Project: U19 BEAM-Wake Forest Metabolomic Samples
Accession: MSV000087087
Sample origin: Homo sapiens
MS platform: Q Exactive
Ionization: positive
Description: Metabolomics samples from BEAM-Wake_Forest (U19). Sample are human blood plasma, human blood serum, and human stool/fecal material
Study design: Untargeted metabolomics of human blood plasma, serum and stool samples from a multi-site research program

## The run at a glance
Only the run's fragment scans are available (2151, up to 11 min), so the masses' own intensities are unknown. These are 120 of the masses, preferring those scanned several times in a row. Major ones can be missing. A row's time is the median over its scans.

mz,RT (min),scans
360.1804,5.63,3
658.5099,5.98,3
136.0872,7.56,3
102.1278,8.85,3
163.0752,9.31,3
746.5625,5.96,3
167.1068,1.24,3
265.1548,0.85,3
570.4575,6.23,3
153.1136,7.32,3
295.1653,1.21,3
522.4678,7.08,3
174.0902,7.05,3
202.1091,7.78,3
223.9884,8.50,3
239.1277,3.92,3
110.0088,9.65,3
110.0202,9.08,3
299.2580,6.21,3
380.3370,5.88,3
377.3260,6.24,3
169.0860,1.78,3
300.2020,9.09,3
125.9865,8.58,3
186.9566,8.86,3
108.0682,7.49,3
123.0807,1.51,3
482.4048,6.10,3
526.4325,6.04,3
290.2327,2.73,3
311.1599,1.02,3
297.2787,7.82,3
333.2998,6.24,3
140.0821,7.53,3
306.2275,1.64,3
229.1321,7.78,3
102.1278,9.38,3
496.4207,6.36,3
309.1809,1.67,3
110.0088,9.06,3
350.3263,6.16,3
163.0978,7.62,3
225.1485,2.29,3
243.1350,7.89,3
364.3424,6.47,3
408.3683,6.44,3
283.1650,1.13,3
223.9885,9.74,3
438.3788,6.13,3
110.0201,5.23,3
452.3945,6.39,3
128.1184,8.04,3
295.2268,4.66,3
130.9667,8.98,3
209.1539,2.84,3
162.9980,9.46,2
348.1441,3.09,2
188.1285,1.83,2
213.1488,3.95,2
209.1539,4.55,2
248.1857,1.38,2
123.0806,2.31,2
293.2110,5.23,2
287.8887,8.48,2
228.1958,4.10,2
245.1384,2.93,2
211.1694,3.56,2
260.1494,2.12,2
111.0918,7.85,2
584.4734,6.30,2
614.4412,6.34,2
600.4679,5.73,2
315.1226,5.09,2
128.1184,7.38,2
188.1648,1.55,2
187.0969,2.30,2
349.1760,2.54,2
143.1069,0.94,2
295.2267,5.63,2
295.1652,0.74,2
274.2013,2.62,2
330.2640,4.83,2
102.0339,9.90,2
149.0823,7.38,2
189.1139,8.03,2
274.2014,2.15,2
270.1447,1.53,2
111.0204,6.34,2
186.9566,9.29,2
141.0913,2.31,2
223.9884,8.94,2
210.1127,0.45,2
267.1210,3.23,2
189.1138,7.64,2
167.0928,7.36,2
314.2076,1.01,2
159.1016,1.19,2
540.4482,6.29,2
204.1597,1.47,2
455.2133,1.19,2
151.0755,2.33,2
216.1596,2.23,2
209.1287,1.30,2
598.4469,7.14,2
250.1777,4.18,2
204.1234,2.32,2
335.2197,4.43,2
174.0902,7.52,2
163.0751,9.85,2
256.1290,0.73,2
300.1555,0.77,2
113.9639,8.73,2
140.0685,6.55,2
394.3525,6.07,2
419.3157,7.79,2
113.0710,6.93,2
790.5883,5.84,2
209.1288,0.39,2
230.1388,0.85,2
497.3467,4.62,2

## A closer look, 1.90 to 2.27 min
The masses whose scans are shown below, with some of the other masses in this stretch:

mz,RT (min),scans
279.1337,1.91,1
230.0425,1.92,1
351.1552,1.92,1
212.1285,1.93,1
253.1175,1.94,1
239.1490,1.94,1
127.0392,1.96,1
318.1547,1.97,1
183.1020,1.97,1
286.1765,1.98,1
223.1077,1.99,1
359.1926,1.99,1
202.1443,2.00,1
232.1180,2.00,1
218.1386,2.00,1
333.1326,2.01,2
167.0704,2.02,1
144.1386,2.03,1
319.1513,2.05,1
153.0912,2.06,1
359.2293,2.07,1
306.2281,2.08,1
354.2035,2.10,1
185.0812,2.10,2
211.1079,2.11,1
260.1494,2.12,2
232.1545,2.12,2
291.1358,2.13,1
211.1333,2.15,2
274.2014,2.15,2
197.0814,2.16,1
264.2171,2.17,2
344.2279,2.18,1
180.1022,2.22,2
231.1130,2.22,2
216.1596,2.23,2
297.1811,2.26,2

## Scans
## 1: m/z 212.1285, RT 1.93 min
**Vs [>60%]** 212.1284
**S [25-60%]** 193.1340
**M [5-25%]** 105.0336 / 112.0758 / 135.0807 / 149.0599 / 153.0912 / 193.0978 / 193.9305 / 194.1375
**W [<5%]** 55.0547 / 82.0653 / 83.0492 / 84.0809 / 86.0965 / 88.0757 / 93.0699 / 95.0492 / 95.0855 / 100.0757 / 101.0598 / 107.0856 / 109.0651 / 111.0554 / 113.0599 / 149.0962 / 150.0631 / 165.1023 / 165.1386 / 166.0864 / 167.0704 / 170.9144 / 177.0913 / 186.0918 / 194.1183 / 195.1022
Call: Best ion formula, uncertain: C11H18NO3+. Confidence 0.59.
Annotated peaks:
  m/z 55.0547 C4H7+
  m/z 82.0653 C5H8N+
  m/z 83.0492 C5H7O+
  m/z 84.0809 C5H10N+
  m/z 86.0965 C5H12N+
  m/z 88.0757 C4H10NO+
  m/z 93.0699 C7H9+
  m/z 95.0492 C6H7O+
  m/z 95.0855 C7H11+
  m/z 100.0757 C5H10NO+
  m/z 101.0598 C5H9O2+
  m/z 105.0336 C7H5O+
  m/z 107.0856 C8H11+
  m/z 109.0651 C7H9O+
  m/z 112.0758 C6H10NO+
  m/z 113.0599 C6H9O2+
  m/z 135.0807 C9H11O+
  m/z 149.0599 C9H9O2+
  m/z 149.0962 C10H13O+
  m/z 153.0912 C9H13O2+
  m/z 166.0864 C9H12NO2+
  m/z 167.0704 C9H11O3+
  m/z 177.0913 C11H13O2+
  m/z 194.1183 C11H16NO2+
  m/z 195.1022 C11H15O3+
  m/z 212.1284 C11H18NO3+ precursor

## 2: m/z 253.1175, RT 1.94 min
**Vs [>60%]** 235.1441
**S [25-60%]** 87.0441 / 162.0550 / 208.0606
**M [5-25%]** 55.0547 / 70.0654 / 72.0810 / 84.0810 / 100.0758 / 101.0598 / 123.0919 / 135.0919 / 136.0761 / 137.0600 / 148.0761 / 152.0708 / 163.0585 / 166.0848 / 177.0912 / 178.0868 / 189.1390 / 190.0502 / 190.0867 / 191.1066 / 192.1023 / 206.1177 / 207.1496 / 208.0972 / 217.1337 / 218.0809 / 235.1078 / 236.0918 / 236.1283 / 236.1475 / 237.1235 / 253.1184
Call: Ion formula C12H17N2O4+; adduct and structure open. Confidence 1.00.
Annotated peaks:
  m/z 55.0547 C4H7+
  m/z 70.0654 C4H8N+
  m/z 72.0810 C4H10N+
  m/z 84.0810 C5H10N+
  m/z 87.0441 C4H7O2+
  m/z 100.0758 C5H10NO+
  m/z 101.0598 C5H9O2+
  m/z 123.0919 C7H11N2+
  m/z 135.0919 C8H11N2+
  m/z 136.0761 C8H10NO+
  m/z 137.0600 C8H9O2+
  m/z 148.0761 C9H10NO+
  m/z 152.0708 C8H10NO2+
  m/z 162.0550 C9H8NO2+
  m/z 177.0912 C11H13O2+
  m/z 178.0868 C10H12NO2+
  m/z 190.0502 C10H8NO3+
  m/z 190.0867 C11H12NO2+
  m/z 192.1023 C11H14NO2+
  m/z 208.0606 C10H10NO4+
  m/z 208.0972 C11H14NO3+
  m/z 218.0809 C12H12NO3+
  m/z 235.1078 C12H15N2O3+
  m/z 236.0918 C12H14NO4+
  m/z 253.1184 C12H17N2O4+ precursor

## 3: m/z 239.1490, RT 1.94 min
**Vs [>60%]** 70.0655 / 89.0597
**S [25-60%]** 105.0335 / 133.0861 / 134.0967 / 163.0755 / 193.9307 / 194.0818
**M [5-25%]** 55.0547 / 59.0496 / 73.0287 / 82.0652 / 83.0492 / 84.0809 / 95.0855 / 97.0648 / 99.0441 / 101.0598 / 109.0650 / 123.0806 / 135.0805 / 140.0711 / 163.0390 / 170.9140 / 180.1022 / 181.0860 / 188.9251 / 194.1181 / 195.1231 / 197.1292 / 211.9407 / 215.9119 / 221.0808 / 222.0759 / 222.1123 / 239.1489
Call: Fragments with one fitting formula: 140.0711 C7H10NO2+, 134.0967 C9H12N+, 133.0861 C6H13O3+, 89.0597 C4H9O2+, 84.0809 C5H10N+, 82.0652 C5H8N+, 70.0655 C4H8N+, 59.0496 C3H7O+. No formula scored well. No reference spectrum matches.

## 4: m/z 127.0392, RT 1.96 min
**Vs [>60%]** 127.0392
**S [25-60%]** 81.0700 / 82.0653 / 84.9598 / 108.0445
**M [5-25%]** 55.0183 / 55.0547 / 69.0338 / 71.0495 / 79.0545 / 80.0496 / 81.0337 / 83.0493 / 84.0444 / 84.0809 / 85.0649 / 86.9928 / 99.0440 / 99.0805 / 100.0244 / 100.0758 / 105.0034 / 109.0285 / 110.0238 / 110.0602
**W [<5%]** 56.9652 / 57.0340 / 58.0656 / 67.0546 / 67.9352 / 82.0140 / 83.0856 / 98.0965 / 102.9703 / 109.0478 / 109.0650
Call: Neutral losses: H2O to 109.0285, CO2 to 83.0493, CH2O2 to 81.0337. Fragments with one fitting formula: 109.0285 C6H5O2+, 99.0440 C5H7O2+, 83.0493 C5H7O+, 81.0337 C5H5O+, 79.0545 C6H7+, 71.0495 C4H7O+, 69.0338 C4H5O+, 67.0546 C5H7+, 57.0340 C3H5O+, 55.0547 C4H7+, 55.0183 C3H3O+. No formula scored well. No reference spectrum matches.

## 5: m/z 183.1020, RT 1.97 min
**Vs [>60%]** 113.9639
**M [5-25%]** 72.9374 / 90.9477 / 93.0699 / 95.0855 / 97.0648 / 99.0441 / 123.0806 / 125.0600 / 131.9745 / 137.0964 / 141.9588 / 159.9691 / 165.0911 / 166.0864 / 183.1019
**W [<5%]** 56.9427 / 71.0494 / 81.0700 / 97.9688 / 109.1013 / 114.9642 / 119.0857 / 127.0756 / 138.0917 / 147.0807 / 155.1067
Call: Likely formula C10H14O3 ([M+H]+, ion C10H15O3+). Some main peaks are unassigned, so the spectrum may be mixed.

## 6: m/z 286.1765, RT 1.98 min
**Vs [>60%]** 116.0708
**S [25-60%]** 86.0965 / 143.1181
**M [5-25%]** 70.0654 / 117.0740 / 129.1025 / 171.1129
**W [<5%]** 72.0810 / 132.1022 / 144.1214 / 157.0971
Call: [M+H]+ of C13H23N3O4; a weak lead is Gly-Ile-Pro, CCC(C)C(NC(=O)CN)C(=O)N1CCCC1C(=O)O or something close to it. Confidence 0.51. Class: Carboxylic acids and derivatives.
Annotated peaks:
  m/z 70.0654 C4H8N+
  m/z 72.0810 C4H10N+
  m/z 86.0965 C5H12N+
  m/z 116.0708 C5H10NO2+
  m/z 129.1025 C6H13N2O+
  m/z 143.1181 C7H15N2O+
  m/z 171.1129 C8H15N2O2+

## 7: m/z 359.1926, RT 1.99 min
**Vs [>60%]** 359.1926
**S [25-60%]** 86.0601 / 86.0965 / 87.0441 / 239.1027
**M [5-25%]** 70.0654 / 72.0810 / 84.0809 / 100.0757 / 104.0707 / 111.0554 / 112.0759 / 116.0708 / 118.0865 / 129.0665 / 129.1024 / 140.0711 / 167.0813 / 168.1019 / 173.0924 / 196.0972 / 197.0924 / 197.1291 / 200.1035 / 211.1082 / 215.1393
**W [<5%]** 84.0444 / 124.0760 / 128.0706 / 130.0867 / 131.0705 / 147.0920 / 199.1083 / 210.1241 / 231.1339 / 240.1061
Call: Likely formula C15H26N4O6 ([M+H]+, ion C15H27N4O6+). This scan alone may not settle the call. Confidence 0.88.
Annotated peaks:
  m/z 70.0654 C4H8N+
  m/z 72.0810 C4H10N+
  m/z 84.0444 C4H6NO+
  m/z 84.0809 C5H10N+
  m/z 86.0601 C4H8NO+
  m/z 86.0965 C5H12N+
  m/z 87.0441 C4H7O2+
  m/z 100.0757 C5H10NO+
  m/z 104.0707 C4H10NO2+
  m/z 111.0554 C5H7N2O+
  m/z 112.0759 C6H10NO+
  m/z 116.0708 C5H10NO2+
  m/z 118.0865 C5H12NO2+
  m/z 124.0760 C7H10NO+
  m/z 128.0706 C6H10NO2+
  m/z 129.0665 C5H9N2O2+
  m/z 129.1024 C6H13N2O+
  m/z 130.0867 C6H12NO2+
  m/z 131.0705 C6H11O3+
  m/z 140.0711 C7H10NO2+
  m/z 147.0920 C9H11N2+
  m/z 167.0813 C8H11N2O2+
  m/z 168.1019 C9H14NO2+
  m/z 173.0924 C7H13N2O3+
  m/z 196.0972 C10H14NO3+
  m/z 197.0924 C9H13N2O3+
  m/z 197.1291 C10H17N2O2+
  m/z 199.1083 C9H15N2O3+
  m/z 200.1035 C8H14N3O3+
  m/z 210.1241 C10H16N3O2+
  m/z 211.1082 C10H15N2O3+
  m/z 215.1393 C10H19N2O3+
  m/z 231.1339 C10H19N2O4+
  m/z 239.1027 C11H15N2O4+
  m/z 359.1926 C15H27N4O6+ precursor

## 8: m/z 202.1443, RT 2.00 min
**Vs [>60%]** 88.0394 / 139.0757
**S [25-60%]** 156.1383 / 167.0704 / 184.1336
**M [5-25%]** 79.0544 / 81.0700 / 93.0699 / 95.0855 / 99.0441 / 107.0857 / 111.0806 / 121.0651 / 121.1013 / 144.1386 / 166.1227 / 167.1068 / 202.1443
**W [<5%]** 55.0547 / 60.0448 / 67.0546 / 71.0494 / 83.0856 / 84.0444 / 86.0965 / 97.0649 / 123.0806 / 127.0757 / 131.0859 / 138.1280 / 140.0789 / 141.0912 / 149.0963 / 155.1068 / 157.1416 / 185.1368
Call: Best ion formula, uncertain: C10H20NO3+. Confidence 0.81.
Annotated peaks:
  m/z 60.0448 C2H6NO+
  m/z 67.0546 C5H7+
  m/z 79.0544 C6H7+
  m/z 81.0700 C6H9+
  m/z 83.0856 C6H11+
  m/z 88.0394 C3H6NO2+
  m/z 93.0699 C7H9+
  m/z 95.0855 C7H11+
  m/z 99.0441 C5H7O2+
  m/z 107.0857 C8H11+
  m/z 111.0806 C7H11O+
  m/z 121.0651 C8H9O+
  m/z 121.1013 C9H13+
  m/z 123.0806 C8H11O+
  m/z 139.0757 C8H11O2+
  m/z 144.1386 C8H18NO+
  m/z 149.0963 C10H13O+
  m/z 156.1383 C9H18NO+
  m/z 166.1227 C10H16NO+
  m/z 167.1068 C10H15O2+
  m/z 184.1336 C10H18NO2+
  m/z 202.1443 C10H20NO3+ precursor

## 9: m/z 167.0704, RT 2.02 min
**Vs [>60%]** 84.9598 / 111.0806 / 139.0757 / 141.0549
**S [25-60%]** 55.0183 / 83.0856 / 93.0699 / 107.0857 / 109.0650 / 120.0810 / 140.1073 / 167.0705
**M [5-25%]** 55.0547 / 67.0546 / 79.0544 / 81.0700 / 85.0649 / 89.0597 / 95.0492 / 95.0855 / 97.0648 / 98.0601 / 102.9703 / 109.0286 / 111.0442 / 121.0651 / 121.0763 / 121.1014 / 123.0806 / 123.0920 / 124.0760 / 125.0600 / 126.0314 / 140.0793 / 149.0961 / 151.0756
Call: Neutral losses: CO to 139.0757, CO2 to 123.0806, C2H2O3 to 93.0699, C3H2O3 to 81.0700. Fragments with one fitting formula: 151.0756 C9H11O2+, 141.0549 C7H9O3+, 139.0757 C8H11O2+, 125.0600 C7H9O2+, 123.0806 C8H11O+, 121.0763 C7H9N2+, 121.0651 C8H9O+, 111.0806 C7H11O+, 111.0442 C6H7O2+, 109.0650 C7H9O+, 109.0286 C6H5O2+, 107.0857 C8H11+, 98.0601 C5H8NO+, 97.0648 C6H9O+, 95.0855 C7H11+, 95.0492 C6H7O+, 93.0699 C7H9+, 89.0597 C4H9O2+, 85.0649 C5H9O+, 81.0700 C6H9+, 79.0544 C6H7+, 67.0546 C5H7+, 55.0547 C4H7+, 55.0183 C3H3O+. No formula scored well. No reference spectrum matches.

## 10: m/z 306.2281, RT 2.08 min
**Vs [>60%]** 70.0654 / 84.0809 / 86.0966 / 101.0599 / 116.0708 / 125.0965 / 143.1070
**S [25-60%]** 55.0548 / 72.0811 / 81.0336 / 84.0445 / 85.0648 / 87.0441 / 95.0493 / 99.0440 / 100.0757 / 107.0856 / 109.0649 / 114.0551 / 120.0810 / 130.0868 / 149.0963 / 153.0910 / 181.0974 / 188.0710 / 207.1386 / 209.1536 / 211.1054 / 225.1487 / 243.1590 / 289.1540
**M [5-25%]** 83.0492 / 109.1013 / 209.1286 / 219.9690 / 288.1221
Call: Best ion formula, uncertain: C15H32NO5+. This scan alone may not settle the call. Confidence 0.67.
Annotated peaks:
  m/z 55.0548 C4H7+
  m/z 70.0654 C4H8N+
  m/z 72.0811 C4H10N+
  m/z 81.0336 C5H5O+
  m/z 83.0492 C5H7O+
  m/z 84.0445 C4H6NO+
  m/z 84.0809 C5H10N+
  m/z 85.0648 C5H9O+
  m/z 86.0966 C5H12N+
  m/z 87.0441 C4H7O2+
  m/z 95.0493 C6H7O+
  m/z 99.0440 C5H7O2+
  m/z 100.0757 C5H10NO+
  m/z 101.0599 C5H9O2+
  m/z 107.0856 C8H11+
  m/z 109.0649 C7H9O+
  m/z 109.1013 C8H13+
  m/z 114.0551 C5H8NO2+
  m/z 116.0708 C5H10NO2+
  m/z 120.0810 C8H10N+
  m/z 125.0965 C8H13O+
  m/z 130.0868 C6H12NO2+
  m/z 143.1070 C8H15O2+
  m/z 149.0963 C10H13O+
  m/z 153.0910 C9H13O2+
  m/z 207.1386 C13H19O2+
  m/z 209.1536 C13H21O2+
  m/z 225.1487 C13H21O3+
  m/z 243.1590 C13H23O4+

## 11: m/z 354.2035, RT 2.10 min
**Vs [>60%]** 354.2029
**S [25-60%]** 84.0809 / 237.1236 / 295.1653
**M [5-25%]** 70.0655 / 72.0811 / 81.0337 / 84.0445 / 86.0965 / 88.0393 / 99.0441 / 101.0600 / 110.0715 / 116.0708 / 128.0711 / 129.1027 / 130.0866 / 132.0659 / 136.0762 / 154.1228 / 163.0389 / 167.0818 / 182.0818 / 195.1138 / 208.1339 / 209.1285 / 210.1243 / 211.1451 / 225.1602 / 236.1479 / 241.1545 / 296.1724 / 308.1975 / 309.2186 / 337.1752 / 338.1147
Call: Neutral losses: CH2O2 to 308.1975, C5H7NO3 to 225.1602. Formula candidates: C17H28N3O5+, score 0.68. Top candidate: [M+H]+ of C17H27N3O5. If C17H28N3O5+: fragments: 337.1752 C17H25N2O5+, 308.1975 C16H26N3O3+, 295.1653 C15H23N2O4+, 241.1545 C12H21N2O3+, 237.1236 C12H17N2O3+, 225.1602 C12H21N2O2+, 211.1451 C11H19N2O2+, 210.1243 C10H16N3O2+, 209.1285 C11H17N2O2+, 208.1339 C12H18NO2+, 195.1138 C10H15N2O2+, 182.0818 C9H12NO3+, 167.0818 C8H11N2O2+, 163.0389 C9H7O3+, 154.1228 C9H16NO+, 136.0762 C8H10NO+, 132.0659 C5H10NO3+, 130.0866 C6H12NO2+, 129.1027 C6H13N2O+, 128.0711 C6H10NO2+, 116.0708 C5H10NO2+, 110.0715 C5H8N3+, 101.0600 C5H9O2+, 99.0441 C5H7O2+, 88.0393 C3H6NO2+, 86.0965 C5H12N+, 84.0809 C5H10N+, 84.0445 C4H6NO+, 81.0337 C5H5O+, 72.0811 C4H10N+, 70.0655 C4H8N+. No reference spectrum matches.

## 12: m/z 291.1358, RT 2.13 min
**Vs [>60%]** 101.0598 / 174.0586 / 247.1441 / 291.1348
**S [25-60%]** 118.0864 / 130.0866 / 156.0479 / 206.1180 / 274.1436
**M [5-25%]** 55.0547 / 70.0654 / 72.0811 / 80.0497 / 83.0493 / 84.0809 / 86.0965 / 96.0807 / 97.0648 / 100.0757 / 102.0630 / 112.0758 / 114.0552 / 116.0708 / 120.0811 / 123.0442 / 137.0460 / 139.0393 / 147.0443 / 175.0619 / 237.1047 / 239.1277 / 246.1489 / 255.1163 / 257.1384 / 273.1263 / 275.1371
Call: Neutral losses: H2O to 273.1263, 3 H2O to 237.1047. Fragments with one fitting formula: 139.0393 C7H7O3+, 130.0866 C6H12NO2+, 123.0442 C7H7O2+, 120.0811 C8H10N+, 118.0864 C5H12NO2+, 116.0708 C5H10NO2+, 114.0552 C5H8NO2+, 112.0758 C6H10NO+, 101.0598 C5H9O2+, 100.0757 C5H10NO+, 97.0648 C6H9O+, 96.0807 C6H10N+, 86.0965 C5H12N+, 84.0809 C5H10N+, 83.0493 C5H7O+, 80.0497 C5H6N+, 72.0811 C4H10N+, 70.0654 C4H8N+, 55.0547 C4H7+. No formula scored well. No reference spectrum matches.

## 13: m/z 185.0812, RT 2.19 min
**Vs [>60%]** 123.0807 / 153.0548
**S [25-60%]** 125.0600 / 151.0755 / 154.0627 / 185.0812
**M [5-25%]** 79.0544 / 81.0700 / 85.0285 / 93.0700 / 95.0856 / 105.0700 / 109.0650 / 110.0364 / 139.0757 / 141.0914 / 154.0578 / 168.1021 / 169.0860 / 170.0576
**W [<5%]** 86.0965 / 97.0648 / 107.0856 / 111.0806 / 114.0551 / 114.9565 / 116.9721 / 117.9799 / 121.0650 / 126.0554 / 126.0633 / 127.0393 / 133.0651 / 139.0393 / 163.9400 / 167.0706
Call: Likely formula C9H12O4 ([M+H]+, ion C9H13O4+). Confidence 0.98.
Ranked candidates for C9H12O4 [M+H]+:
  3,4,5-Trimethoxyphenol, COc1cc(O)cc(OC)c1OC, p=9%
  2,4,5-trimethoxyphenol, COc1cc(OC)c(OC)cc1O, p=3%
  something else, p=88%
Annotated peaks:
  m/z 79.0544 C6H7+
  m/z 81.0700 C6H9+
  m/z 85.0285 C4H5O2+
  m/z 93.0700 C7H9+
  m/z 95.0856 C7H11+
  m/z 105.0700 C8H9+
  m/z 107.0856 C8H11+
  m/z 109.0650 C7H9O+
  m/z 111.0806 C7H11O+
  m/z 121.0650 C8H9O+
  m/z 123.0807 C8H11O+
  m/z 125.0600 C7H9O2+
  m/z 139.0757 C8H11O2+
  m/z 141.0914 C8H13O2+
  m/z 153.0548 C8H9O3+
  m/z 154.0627 C8H10O3+•
  m/z 185.0812 C9H13O4+ precursor

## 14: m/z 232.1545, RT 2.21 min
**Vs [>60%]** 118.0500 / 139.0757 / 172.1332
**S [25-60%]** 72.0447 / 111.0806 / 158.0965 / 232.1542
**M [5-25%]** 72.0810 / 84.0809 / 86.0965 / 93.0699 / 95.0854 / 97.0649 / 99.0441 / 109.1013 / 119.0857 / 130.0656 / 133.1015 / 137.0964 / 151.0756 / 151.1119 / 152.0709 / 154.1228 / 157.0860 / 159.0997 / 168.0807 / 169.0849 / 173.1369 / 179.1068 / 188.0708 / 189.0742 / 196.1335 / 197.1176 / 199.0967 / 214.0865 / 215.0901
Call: Ion formula C11H22NO4+; adduct and structure open. Confidence 0.99.
Annotated peaks:
  m/z 93.0699 C7H9+
  m/z 95.0854 C7H11+
  m/z 97.0649 C6H9O+
  m/z 99.0441 C5H7O2+
  m/z 109.1013 C8H13+
  m/z 111.0806 C7H11O+
  m/z 119.0857 C9H11+
  m/z 133.1015 C10H13+
  m/z 137.0964 C9H13O+
  m/z 139.0757 C8H11O2+
  m/z 151.0756 C9H11O2+
  m/z 151.1119 C10H15O+
  m/z 152.0709 C8H10NO2+
  m/z 154.1228 C9H16NO+
  m/z 157.0860 C8H13O3+
  m/z 172.1332 C9H18NO2+
  m/z 179.1068 C11H15O2+
  m/z 196.1335 C11H18NO2+
  m/z 197.1176 C11H17O3+
  m/z 232.1542 C11H22NO4+ precursor

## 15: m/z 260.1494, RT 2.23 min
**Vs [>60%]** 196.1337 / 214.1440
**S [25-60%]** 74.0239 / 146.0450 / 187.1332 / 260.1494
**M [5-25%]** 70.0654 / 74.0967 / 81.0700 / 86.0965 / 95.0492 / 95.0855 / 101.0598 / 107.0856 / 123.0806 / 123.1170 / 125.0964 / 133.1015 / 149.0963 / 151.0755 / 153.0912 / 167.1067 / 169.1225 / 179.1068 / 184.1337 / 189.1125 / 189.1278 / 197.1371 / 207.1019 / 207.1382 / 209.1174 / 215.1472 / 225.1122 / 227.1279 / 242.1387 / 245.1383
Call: Likely formula C12H21NO5 ([M+H]+, ion C12H22NO5+). Confidence 0.97.
Ranked candidates for C12H21NO5 [M+H]+:
  NC(CC(=O)CCCCCCCC(=O)O)C(=O)O (in silico), p=13%
  something else, p=87%
Annotated peaks:
  m/z 70.0654 C4H8N+
  m/z 74.0239 C2H4NO2+
  m/z 74.0967 C4H12N+
  m/z 81.0700 C6H9+
  m/z 86.0965 C5H12N+
  m/z 95.0492 C6H7O+
  m/z 95.0855 C7H11+
  m/z 101.0598 C5H9O2+
  m/z 107.0856 C8H11+
  m/z 123.0806 C8H11O+
  m/z 123.1170 C9H15+
  m/z 125.0964 C8H13O+
  m/z 133.1015 C10H13+
  m/z 146.0450 C5H8NO4+
  m/z 149.0963 C10H13O+
  m/z 151.0755 C9H11O2+
  m/z 153.0912 C9H13O2+
  m/z 167.1067 C10H15O2+
  m/z 169.1225 C10H17O2+
  m/z 179.1068 C11H15O2+
  m/z 184.1337 C10H18NO2+
  m/z 187.1332 C10H19O3+
  m/z 189.1125 C9H17O4+
  m/z 196.1337 C11H18NO2+
  m/z 207.1019 C12H15O3+
  m/z 214.1440 C11H20NO3+
  m/z 225.1122 C12H17O4+
  m/z 242.1387 C12H20NO4+
  m/z 260.1494 C12H22NO5+ precursor

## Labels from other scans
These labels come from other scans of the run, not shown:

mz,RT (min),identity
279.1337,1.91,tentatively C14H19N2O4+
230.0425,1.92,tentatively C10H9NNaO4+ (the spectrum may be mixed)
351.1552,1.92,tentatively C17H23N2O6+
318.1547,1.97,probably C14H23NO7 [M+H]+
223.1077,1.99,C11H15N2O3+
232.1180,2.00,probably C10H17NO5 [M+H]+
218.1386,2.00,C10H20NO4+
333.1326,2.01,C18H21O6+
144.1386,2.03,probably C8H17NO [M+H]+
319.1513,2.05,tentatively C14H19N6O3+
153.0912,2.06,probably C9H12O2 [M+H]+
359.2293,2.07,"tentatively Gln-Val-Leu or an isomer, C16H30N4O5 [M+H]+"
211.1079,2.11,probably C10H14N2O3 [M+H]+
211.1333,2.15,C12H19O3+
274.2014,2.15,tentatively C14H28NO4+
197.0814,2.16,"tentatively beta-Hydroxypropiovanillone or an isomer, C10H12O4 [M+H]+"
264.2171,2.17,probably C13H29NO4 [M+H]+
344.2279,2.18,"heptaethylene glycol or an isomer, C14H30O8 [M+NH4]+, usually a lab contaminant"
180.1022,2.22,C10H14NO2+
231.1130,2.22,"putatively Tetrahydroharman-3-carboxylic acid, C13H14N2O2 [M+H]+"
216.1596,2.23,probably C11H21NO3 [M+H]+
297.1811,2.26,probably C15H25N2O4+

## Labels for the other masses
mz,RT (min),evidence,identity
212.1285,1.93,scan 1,tentatively C11H18NO3+
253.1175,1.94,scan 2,C12H17N2O4+
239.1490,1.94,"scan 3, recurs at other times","not assigned (perhaps background, or a peak's tail)"
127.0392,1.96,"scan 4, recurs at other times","not assigned (perhaps background, or a peak's tail)"
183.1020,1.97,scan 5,probably C10H14O3 [M+H]+ (the spectrum may be mixed)
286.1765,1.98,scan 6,"tentatively Gly-Ile-Pro or an isomer, C13H23N3O4 [M+H]+"
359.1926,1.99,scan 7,probably C15H26N4O6 [M+H]+
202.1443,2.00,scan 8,tentatively C10H20NO3+
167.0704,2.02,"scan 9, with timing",probably [M+H-H2O]+ of the molecule that gives 185.0812 (C9H12O4)
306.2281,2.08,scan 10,tentatively C15H32NO5+
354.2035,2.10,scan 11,not assigned
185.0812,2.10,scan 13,probably C9H12O4 [M+H]+
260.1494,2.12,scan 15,probably C12H21NO5 [M+H]+
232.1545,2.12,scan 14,C11H22NO4+
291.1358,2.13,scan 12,not assigned

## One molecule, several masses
- At 2.10 min, 2 masses probably come from one molecule, C9H12O4: 185.0812 [M+H]+ and 167.0704 [M+H-H2O]+.